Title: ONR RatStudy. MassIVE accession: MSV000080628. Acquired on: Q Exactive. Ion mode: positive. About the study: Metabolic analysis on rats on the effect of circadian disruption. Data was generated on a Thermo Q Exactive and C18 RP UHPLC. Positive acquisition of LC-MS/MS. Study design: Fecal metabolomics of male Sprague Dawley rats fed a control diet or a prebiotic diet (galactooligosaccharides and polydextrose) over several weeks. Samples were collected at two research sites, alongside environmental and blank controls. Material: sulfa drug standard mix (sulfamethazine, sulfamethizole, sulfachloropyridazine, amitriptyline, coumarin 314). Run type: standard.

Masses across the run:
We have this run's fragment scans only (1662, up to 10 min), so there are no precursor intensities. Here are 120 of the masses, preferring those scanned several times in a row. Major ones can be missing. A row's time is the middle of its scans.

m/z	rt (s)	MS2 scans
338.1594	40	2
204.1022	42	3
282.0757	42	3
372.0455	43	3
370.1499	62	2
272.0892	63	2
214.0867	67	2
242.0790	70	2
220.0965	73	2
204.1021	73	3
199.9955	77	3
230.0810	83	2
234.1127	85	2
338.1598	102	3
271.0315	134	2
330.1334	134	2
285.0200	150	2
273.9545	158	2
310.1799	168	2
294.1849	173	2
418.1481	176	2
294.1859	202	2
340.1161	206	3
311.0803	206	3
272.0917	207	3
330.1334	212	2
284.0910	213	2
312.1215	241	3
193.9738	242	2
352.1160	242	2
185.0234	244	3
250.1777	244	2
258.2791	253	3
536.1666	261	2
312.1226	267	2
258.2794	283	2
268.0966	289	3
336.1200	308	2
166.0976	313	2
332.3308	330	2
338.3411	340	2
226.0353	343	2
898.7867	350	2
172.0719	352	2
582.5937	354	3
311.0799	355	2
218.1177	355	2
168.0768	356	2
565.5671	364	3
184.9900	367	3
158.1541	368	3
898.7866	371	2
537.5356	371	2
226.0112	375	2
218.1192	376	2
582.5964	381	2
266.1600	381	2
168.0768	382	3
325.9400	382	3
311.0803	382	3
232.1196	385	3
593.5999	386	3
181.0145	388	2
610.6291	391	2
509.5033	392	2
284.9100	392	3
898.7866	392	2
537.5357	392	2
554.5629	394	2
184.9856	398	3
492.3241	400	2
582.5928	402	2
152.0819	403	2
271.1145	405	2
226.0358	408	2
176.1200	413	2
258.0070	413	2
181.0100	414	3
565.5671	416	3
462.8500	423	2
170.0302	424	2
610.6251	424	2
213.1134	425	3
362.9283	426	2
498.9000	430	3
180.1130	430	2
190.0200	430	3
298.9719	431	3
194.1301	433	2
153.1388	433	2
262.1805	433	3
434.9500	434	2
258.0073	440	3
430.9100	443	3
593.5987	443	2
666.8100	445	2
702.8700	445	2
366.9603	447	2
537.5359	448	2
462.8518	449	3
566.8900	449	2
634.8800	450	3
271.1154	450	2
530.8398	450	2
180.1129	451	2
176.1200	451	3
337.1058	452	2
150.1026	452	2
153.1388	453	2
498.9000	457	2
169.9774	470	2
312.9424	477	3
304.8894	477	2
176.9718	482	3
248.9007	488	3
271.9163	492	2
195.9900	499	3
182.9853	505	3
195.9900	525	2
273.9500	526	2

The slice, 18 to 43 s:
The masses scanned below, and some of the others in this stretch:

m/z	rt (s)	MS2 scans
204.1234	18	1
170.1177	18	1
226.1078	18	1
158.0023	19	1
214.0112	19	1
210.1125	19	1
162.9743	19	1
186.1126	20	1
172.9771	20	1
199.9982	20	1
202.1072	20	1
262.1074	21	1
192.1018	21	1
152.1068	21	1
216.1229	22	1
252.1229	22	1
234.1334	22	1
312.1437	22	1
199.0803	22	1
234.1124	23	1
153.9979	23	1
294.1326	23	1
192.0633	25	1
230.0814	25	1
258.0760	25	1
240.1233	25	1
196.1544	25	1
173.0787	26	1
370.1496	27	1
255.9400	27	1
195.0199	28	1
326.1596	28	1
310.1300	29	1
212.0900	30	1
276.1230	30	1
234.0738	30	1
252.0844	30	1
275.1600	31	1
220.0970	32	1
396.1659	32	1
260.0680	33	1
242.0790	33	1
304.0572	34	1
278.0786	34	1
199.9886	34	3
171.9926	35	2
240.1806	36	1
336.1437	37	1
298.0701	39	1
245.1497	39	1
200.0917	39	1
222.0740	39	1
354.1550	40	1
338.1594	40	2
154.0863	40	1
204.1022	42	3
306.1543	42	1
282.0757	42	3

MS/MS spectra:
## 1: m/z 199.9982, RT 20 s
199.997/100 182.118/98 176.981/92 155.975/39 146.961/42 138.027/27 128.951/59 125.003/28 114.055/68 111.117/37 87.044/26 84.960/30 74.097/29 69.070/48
Likely metal adduct ion.

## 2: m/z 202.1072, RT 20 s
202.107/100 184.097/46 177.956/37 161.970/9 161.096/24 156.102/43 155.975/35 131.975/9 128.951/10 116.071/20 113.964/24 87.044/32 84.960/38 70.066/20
Ion C9H16NO4+, likely [M+H]+ of C9H15NO4; structure open.

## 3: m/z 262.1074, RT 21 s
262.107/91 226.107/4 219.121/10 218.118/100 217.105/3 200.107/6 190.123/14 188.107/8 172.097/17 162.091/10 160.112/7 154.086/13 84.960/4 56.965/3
Ion C14H16NO4+, likely [M+H]+ of C14H15NO4; structure open.
Peaks:
m/z 154.086 C8H12NO2+
m/z 160.112 C11H14N+
m/z 162.091 C10H12NO+
m/z 188.107 C12H14NO+
m/z 190.123 C12H16NO+
m/z 200.107 C13H14NO+
m/z 218.118 C13H16NO2+
m/z 262.107 precursor
Chance of each structure for C14H15NO4 [M+H]+:
0.49 C=C1CCn2c1cc1c(c2=O)COC(=O)C1(O)CC
0.06 CCC1(C)C(=O)OCc2c1cc1n(c2=O)CCC1=O
0.45 none of these

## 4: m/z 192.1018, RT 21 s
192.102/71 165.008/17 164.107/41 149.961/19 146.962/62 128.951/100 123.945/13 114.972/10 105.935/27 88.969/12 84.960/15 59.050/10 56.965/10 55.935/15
Neutral losses: CO to 164.107. Low-mass fragments fit 59.050 C3H7O+. Formula: undetermined. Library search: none.

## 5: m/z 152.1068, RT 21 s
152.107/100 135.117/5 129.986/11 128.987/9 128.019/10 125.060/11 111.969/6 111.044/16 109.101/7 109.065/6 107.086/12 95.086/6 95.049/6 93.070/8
Best ion formula, uncertain: C9H14NO+.

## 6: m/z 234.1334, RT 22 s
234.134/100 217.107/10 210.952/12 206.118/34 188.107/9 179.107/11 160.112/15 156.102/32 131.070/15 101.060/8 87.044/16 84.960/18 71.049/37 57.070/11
Ion C10H20NO5+, likely [M+H]+ of C10H19NO5; structure open.
Peaks:
m/z 57.070 C4H9+
m/z 71.049 C4H7O+
m/z 87.044 C4H7O2+
m/z 101.060 C5H9O2+
m/z 131.070 C6H11O3+
m/z 156.102 C8H14NO2+
m/z 217.107 C10H17O5+
m/z 234.134 precursor

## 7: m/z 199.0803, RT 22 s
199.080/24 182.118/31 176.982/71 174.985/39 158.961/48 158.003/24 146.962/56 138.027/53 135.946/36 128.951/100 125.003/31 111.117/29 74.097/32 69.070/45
Best ion formula, uncertain: C5H12N4NaO3+. Some main peaks are unassigned, so the spectrum may be mixed.

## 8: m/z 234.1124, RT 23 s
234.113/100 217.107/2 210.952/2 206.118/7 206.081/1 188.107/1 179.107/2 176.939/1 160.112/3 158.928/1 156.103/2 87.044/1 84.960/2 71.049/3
Best ion formula, uncertain: C13H16NO3+.
Peaks:
m/z 71.049 C4H7O+
m/z 87.044 C4H7O2+
m/z 160.112 C11H14N+
m/z 179.107 C11H15O2+
m/z 188.107 C12H14NO+
m/z 206.081 C11H12NO3+
m/z 206.118 C12H16NO2+
m/z 234.113 precursor

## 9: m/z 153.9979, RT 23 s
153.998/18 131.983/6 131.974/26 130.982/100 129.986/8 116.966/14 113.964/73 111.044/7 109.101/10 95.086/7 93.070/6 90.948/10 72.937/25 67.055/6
Formula: undetermined. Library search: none.

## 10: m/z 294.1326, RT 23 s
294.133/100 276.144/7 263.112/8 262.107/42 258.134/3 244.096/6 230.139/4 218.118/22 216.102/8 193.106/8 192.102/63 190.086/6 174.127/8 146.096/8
Neutral losses: CH4O to 262.107. Formula candidates: C15H20NO5+ 0.63. If right, neutral C15H19NO5, [M+H]+. Assuming C15H20NO5+: fragments: 262.107 C14H16NO4+, 244.096 C14H14NO3+, 218.118 C13H16NO2+, 216.102 C13H14NO2+, 192.102 C11H14NO2+, 190.086 C11H12NO2+, 174.127 C12H16N+, 146.096 C10H12N+. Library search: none.

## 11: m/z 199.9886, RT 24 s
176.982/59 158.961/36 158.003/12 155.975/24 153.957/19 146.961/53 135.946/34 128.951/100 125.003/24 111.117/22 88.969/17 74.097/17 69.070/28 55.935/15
Likely inorganic or metal-containing ion.

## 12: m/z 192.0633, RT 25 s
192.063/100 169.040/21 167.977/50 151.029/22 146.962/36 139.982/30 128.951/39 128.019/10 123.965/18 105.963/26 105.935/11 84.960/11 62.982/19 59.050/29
The ion is C8H11NNaO3+. Another ion of the same compound would help confirm this.

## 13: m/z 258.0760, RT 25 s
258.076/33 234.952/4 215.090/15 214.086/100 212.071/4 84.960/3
Best ion formula, uncertain: C14H12NO4+.
Peaks:
m/z 214.086 C13H12NO2+
m/z 258.076 precursor

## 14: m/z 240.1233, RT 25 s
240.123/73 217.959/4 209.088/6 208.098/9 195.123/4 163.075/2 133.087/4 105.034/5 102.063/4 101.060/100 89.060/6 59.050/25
Best ion formula, uncertain: C12H18NO4+.
Peaks:
m/z 59.050 C3H7O+
m/z 89.060 C4H9O2+
m/z 101.060 C5H9O2+
m/z 105.034 C7H5O+
m/z 208.098 C11H14NO3+
m/z 240.123 precursor

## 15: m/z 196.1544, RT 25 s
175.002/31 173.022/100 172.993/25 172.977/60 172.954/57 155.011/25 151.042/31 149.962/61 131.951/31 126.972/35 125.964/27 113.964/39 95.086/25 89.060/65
Best ion formula, uncertain: C9H18N5+. A better scan would help confirm this. Some main peaks are unassigned, so the spectrum may be mixed.

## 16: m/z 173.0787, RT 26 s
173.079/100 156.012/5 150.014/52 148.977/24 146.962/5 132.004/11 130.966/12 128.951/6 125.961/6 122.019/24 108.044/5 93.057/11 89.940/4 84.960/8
Best ion formula, uncertain: C6H14NaO4+. This spectrum alone may not be enough to confirm it.

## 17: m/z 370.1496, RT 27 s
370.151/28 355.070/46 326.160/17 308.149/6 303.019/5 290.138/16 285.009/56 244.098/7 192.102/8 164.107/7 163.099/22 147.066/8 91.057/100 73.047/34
Likely siloxane background ion.

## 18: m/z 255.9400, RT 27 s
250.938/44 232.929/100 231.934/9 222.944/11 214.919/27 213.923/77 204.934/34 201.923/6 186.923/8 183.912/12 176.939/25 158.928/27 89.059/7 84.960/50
Likely inorganic or metal-containing ion.

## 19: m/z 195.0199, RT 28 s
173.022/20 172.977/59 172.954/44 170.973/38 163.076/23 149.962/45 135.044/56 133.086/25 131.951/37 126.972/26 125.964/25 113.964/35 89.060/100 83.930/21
Likely inorganic or metal-containing ion.

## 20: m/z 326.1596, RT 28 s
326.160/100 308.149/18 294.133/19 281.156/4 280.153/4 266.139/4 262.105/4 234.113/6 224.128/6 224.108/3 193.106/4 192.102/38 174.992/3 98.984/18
Ion C16H24NO6+, likely [M+H]+ of C16H23NO6; structure open.
Peaks:
m/z 192.102 C11H14NO2+
m/z 224.108 C15H14NO+
m/z 224.128 C12H18NO3+
m/z 234.113 C13H16NO3+
m/z 266.139 C14H20NO4+
m/z 280.153 C15H22NO4+
m/z 294.133 C15H20NO5+
m/z 308.149 C16H22NO5+
m/z 326.160 precursor
Chance of each structure for C16H23NO6 [M+H]+:
0.17 CCCC(=NCC(=O)O)C1=C(O)C(C(=O)OC)C(C)(C)CC1=O
0.12 CCOC(=O)CC1(C(=O)OC)C(C(=O)OC)=C(C)N2CCCC21
0.03 COC(=O)C1=C(C)NC(C)=C(C(=O)OC)C1CCCCC(=O)O
0.68 none of these

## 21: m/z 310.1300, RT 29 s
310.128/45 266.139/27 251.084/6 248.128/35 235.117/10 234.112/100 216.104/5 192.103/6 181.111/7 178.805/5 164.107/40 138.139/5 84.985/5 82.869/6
Best ion formula, uncertain: C15H20NO6+. A better scan would help confirm this.
Peaks:
m/z 164.107 C10H14NO+
m/z 192.103 C11H14NO2+
m/z 234.112 C13H16NO3+
m/z 248.128 C14H18NO3+
m/z 266.139 C14H20NO4+
m/z 310.128 precursor

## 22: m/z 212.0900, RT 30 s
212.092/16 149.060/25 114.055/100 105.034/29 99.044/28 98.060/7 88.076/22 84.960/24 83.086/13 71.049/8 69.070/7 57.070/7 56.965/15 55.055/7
Ion C10H14NO4+, likely [M+H]+ of C10H13NO4; structure open.
Peaks:
m/z 55.055 C4H7+
m/z 57.070 C4H9+
m/z 69.070 C5H9+
m/z 71.049 C4H7O+
m/z 83.086 C6H11+
m/z 88.076 C4H10NO+
m/z 98.060 C5H8NO+
m/z 99.044 C5H7O2+
m/z 105.034 C7H5O+
m/z 114.055 C5H8NO2+
m/z 149.060 C9H9O2+
m/z 212.092 precursor

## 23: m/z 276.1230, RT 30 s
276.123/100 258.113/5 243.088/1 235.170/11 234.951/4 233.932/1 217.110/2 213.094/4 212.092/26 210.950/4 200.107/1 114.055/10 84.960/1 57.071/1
Neutral losses: H2O to 258.113. Low-mass fragments fit 57.071 C4H9+. Formula: undetermined. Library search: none.

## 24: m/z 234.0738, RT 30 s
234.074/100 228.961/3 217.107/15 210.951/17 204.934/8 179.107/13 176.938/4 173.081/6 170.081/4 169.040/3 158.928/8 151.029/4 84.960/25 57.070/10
Comes out with scan 22, and the two masses fit one molecule, C10H13NO4, as [M+H]+ there and [M+Na]+ here. So this ion is probably C10H13NNaO4+.

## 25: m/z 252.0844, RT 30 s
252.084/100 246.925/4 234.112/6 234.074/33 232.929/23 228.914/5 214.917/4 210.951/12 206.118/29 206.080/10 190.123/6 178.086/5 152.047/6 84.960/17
Best ion formula, uncertain: C10H15NNaO5+. Another ion of the same compound would help confirm this.

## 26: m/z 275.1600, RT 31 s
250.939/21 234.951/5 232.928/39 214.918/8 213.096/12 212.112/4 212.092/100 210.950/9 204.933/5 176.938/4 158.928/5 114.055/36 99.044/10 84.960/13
Best ion formula, uncertain: C12H23N2O5+.
Peaks:
m/z 99.044 C5H7O2+
m/z 114.055 C5H8NO2+
m/z 212.092 C10H14NO4+

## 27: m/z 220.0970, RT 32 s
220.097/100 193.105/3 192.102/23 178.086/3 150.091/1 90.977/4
Best ion formula, uncertain: C12H14NO3+.
Peaks:
m/z 178.086 C10H12NO2+
m/z 192.102 C11H14NO2+
m/z 220.097 precursor

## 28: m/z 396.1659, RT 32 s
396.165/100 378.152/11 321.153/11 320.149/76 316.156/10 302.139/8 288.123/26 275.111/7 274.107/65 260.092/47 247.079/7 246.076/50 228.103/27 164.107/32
Best ion formula, uncertain: C19H26NO8+.
Peaks:
m/z 164.107 C10H14NO+
m/z 228.103 C14H14NO2+
m/z 246.076 C13H12NO4+
m/z 260.092 C14H14NO4+
m/z 274.107 C15H16NO4+
m/z 288.123 C16H18NO4+
m/z 302.139 C17H20NO4+
m/z 316.156 C18H22NO4+
m/z 320.149 C17H22NO5+
m/z 378.152 C19H24NO7+
m/z 396.165 precursor

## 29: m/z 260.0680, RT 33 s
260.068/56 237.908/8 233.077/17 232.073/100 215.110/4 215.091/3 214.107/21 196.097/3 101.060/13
Neutral losses: CO to 232.073. Formula candidates: C10H15NO5P+ 0.17; C12H10N3O4+ 0.11. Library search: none.

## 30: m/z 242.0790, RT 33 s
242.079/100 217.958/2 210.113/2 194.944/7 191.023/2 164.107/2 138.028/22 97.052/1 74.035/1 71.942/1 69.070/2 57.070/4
Best ion formula, uncertain: C12H13NNaO3+. Another ion of the same compound would help confirm this.
Peaks:
m/z 57.070 C4H9+
m/z 69.070 C5H9+
m/z 242.079 precursor

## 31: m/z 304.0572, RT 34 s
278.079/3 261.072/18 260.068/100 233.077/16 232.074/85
Best ion formula, uncertain: C16H11NNaO4+.
Peaks:
m/z 260.068 C15H11NNaO2+
Chance of each structure for C16H11NO4 [M+Na]+:
0.06 O=C(O)C(=O)N1c2ccccc2CC(=O)c2ccccc21 (in silico)
0.04 O=C(O)C(=O)N1c2ccccc2C2OC2c2ccccc21 (in silico)
0.90 none of these

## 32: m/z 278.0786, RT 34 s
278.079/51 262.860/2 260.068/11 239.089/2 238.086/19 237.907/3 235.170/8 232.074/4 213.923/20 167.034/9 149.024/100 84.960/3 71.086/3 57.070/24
Neutral losses: H2O to 260.068. Low-mass fragments fit 57.070 C4H9+. Formula candidates: C12H12N3O5+ 0.45; C10H17NO6P+ 0.42. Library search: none.

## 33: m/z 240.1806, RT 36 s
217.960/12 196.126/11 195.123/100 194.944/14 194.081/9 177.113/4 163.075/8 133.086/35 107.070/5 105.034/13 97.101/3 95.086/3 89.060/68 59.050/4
Likely 3,6,9,12-Tetraoxatetradecan-1-ol, CCOCCOCCOCCOCCO (C10H22O5, [M+NH4]+).
Peaks:
m/z 89.060 C4H9O2+
m/z 107.070 C4H11O3+
m/z 177.113 C8H17O4+
m/z 195.123 C8H19O5+
Chance of each structure for C10H22O5 [M+NH4]+:
0.71 3,6,9,12-Tetraoxatetradecan-1-ol, CCOCCOCCOCCOCCO
0.29 none of these

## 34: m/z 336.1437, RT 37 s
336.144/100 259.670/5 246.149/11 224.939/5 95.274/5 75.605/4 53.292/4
The ion is C17H22NO6+. Another ion of the same compound would help confirm this.

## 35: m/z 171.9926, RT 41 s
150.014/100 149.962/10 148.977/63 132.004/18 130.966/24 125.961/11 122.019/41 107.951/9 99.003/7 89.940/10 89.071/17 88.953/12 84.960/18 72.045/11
Likely inorganic or metal-containing ion. A better scan would help confirm this.

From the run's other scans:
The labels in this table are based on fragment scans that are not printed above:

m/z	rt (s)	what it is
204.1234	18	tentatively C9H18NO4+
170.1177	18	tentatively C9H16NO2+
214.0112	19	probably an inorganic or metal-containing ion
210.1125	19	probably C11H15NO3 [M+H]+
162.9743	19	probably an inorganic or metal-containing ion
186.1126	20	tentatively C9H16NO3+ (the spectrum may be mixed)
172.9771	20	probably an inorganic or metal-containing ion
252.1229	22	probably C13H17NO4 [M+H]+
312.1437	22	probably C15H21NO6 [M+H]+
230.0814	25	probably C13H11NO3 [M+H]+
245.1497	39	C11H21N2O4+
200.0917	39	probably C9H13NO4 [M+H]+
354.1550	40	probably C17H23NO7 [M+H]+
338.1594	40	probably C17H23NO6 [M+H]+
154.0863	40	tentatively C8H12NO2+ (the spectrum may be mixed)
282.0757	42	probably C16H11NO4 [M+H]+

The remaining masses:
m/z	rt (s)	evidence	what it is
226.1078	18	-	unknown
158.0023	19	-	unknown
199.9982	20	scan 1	probably a metal adduct ion
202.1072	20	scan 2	probably C9H15NO4 [M+H]+
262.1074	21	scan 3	probably C14H15NO4 [M+H]+
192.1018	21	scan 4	unknown
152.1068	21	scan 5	tentatively C9H14NO+
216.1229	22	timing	probably [M+H-H2O]+ of the molecule that gives 234.1334 (C10H19NO5)
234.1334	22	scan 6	probably C10H19NO5 [M+H]+
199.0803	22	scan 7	tentatively C5H12N4NaO3+ (the spectrum may be mixed)
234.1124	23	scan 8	tentatively C13H16NO3+
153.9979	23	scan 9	unknown
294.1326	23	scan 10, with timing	probably [M+H-H2O]+ of the molecule that gives 312.1437 (C15H21NO6)
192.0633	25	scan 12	probably C8H11NNaO3+
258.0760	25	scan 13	tentatively C14H12NO4+
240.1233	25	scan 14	tentatively C12H18NO4+
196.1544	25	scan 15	tentatively C9H18N5+ (the spectrum may be mixed)
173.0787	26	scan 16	tentatively C6H14NaO4+
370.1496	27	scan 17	probably a siloxane background ion
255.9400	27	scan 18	probably an inorganic or metal-containing ion
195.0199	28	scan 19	probably an inorganic or metal-containing ion
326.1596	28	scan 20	probably C16H23NO6 [M+H]+
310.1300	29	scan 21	tentatively C15H20NO6+
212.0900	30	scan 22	probably C10H13NO4 [M+H]+
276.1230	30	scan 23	unknown
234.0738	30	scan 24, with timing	probably [M+Na]+ of the molecule that gives 212.0900 (C10H13NO4)
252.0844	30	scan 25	tentatively C10H15NNaO5+
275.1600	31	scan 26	tentatively C12H23N2O5+
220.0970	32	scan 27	tentatively C12H14NO3+
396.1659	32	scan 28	tentatively C19H26NO8+
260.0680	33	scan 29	unknown
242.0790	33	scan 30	tentatively C12H13NNaO3+
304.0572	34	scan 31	tentatively C16H11NNaO4+
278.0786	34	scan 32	unknown
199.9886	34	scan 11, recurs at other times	probably an inorganic or metal-containing ion (perhaps background, or a peak's tail)
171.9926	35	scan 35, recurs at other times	probably an inorganic or metal-containing ion (perhaps background, or a peak's tail)
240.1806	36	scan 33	likely 3,6,9,12-Tetraoxatetradecan-1-ol, C10H22O5 [M+NH4]+, usually a lab contaminant
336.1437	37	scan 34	probably C17H22NO6+
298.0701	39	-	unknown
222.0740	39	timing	probably [M+Na]+ of the molecule that gives 200.0917 (C9H13NO4)
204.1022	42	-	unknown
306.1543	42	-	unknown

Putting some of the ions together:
- At 22 s, 2 masses probably come from one molecule, C10H19NO5: 234.1334 [M+H]+ and 216.1229 [M+H-H2O]+.
- At 22 s, 2 masses probably come from one molecule, C15H21NO6: 312.1437 [M+H]+ and 294.1326 [M+H-H2O]+.
- At 30 s, 2 masses probably come from one molecule, C10H13NO4: 212.0900 [M+H]+ and 234.0738 [M+Na]+.
- At 39 s, 2 masses probably come from one molecule, C9H13NO4: 200.0917 [M+H]+ and 222.0740 [M+Na]+.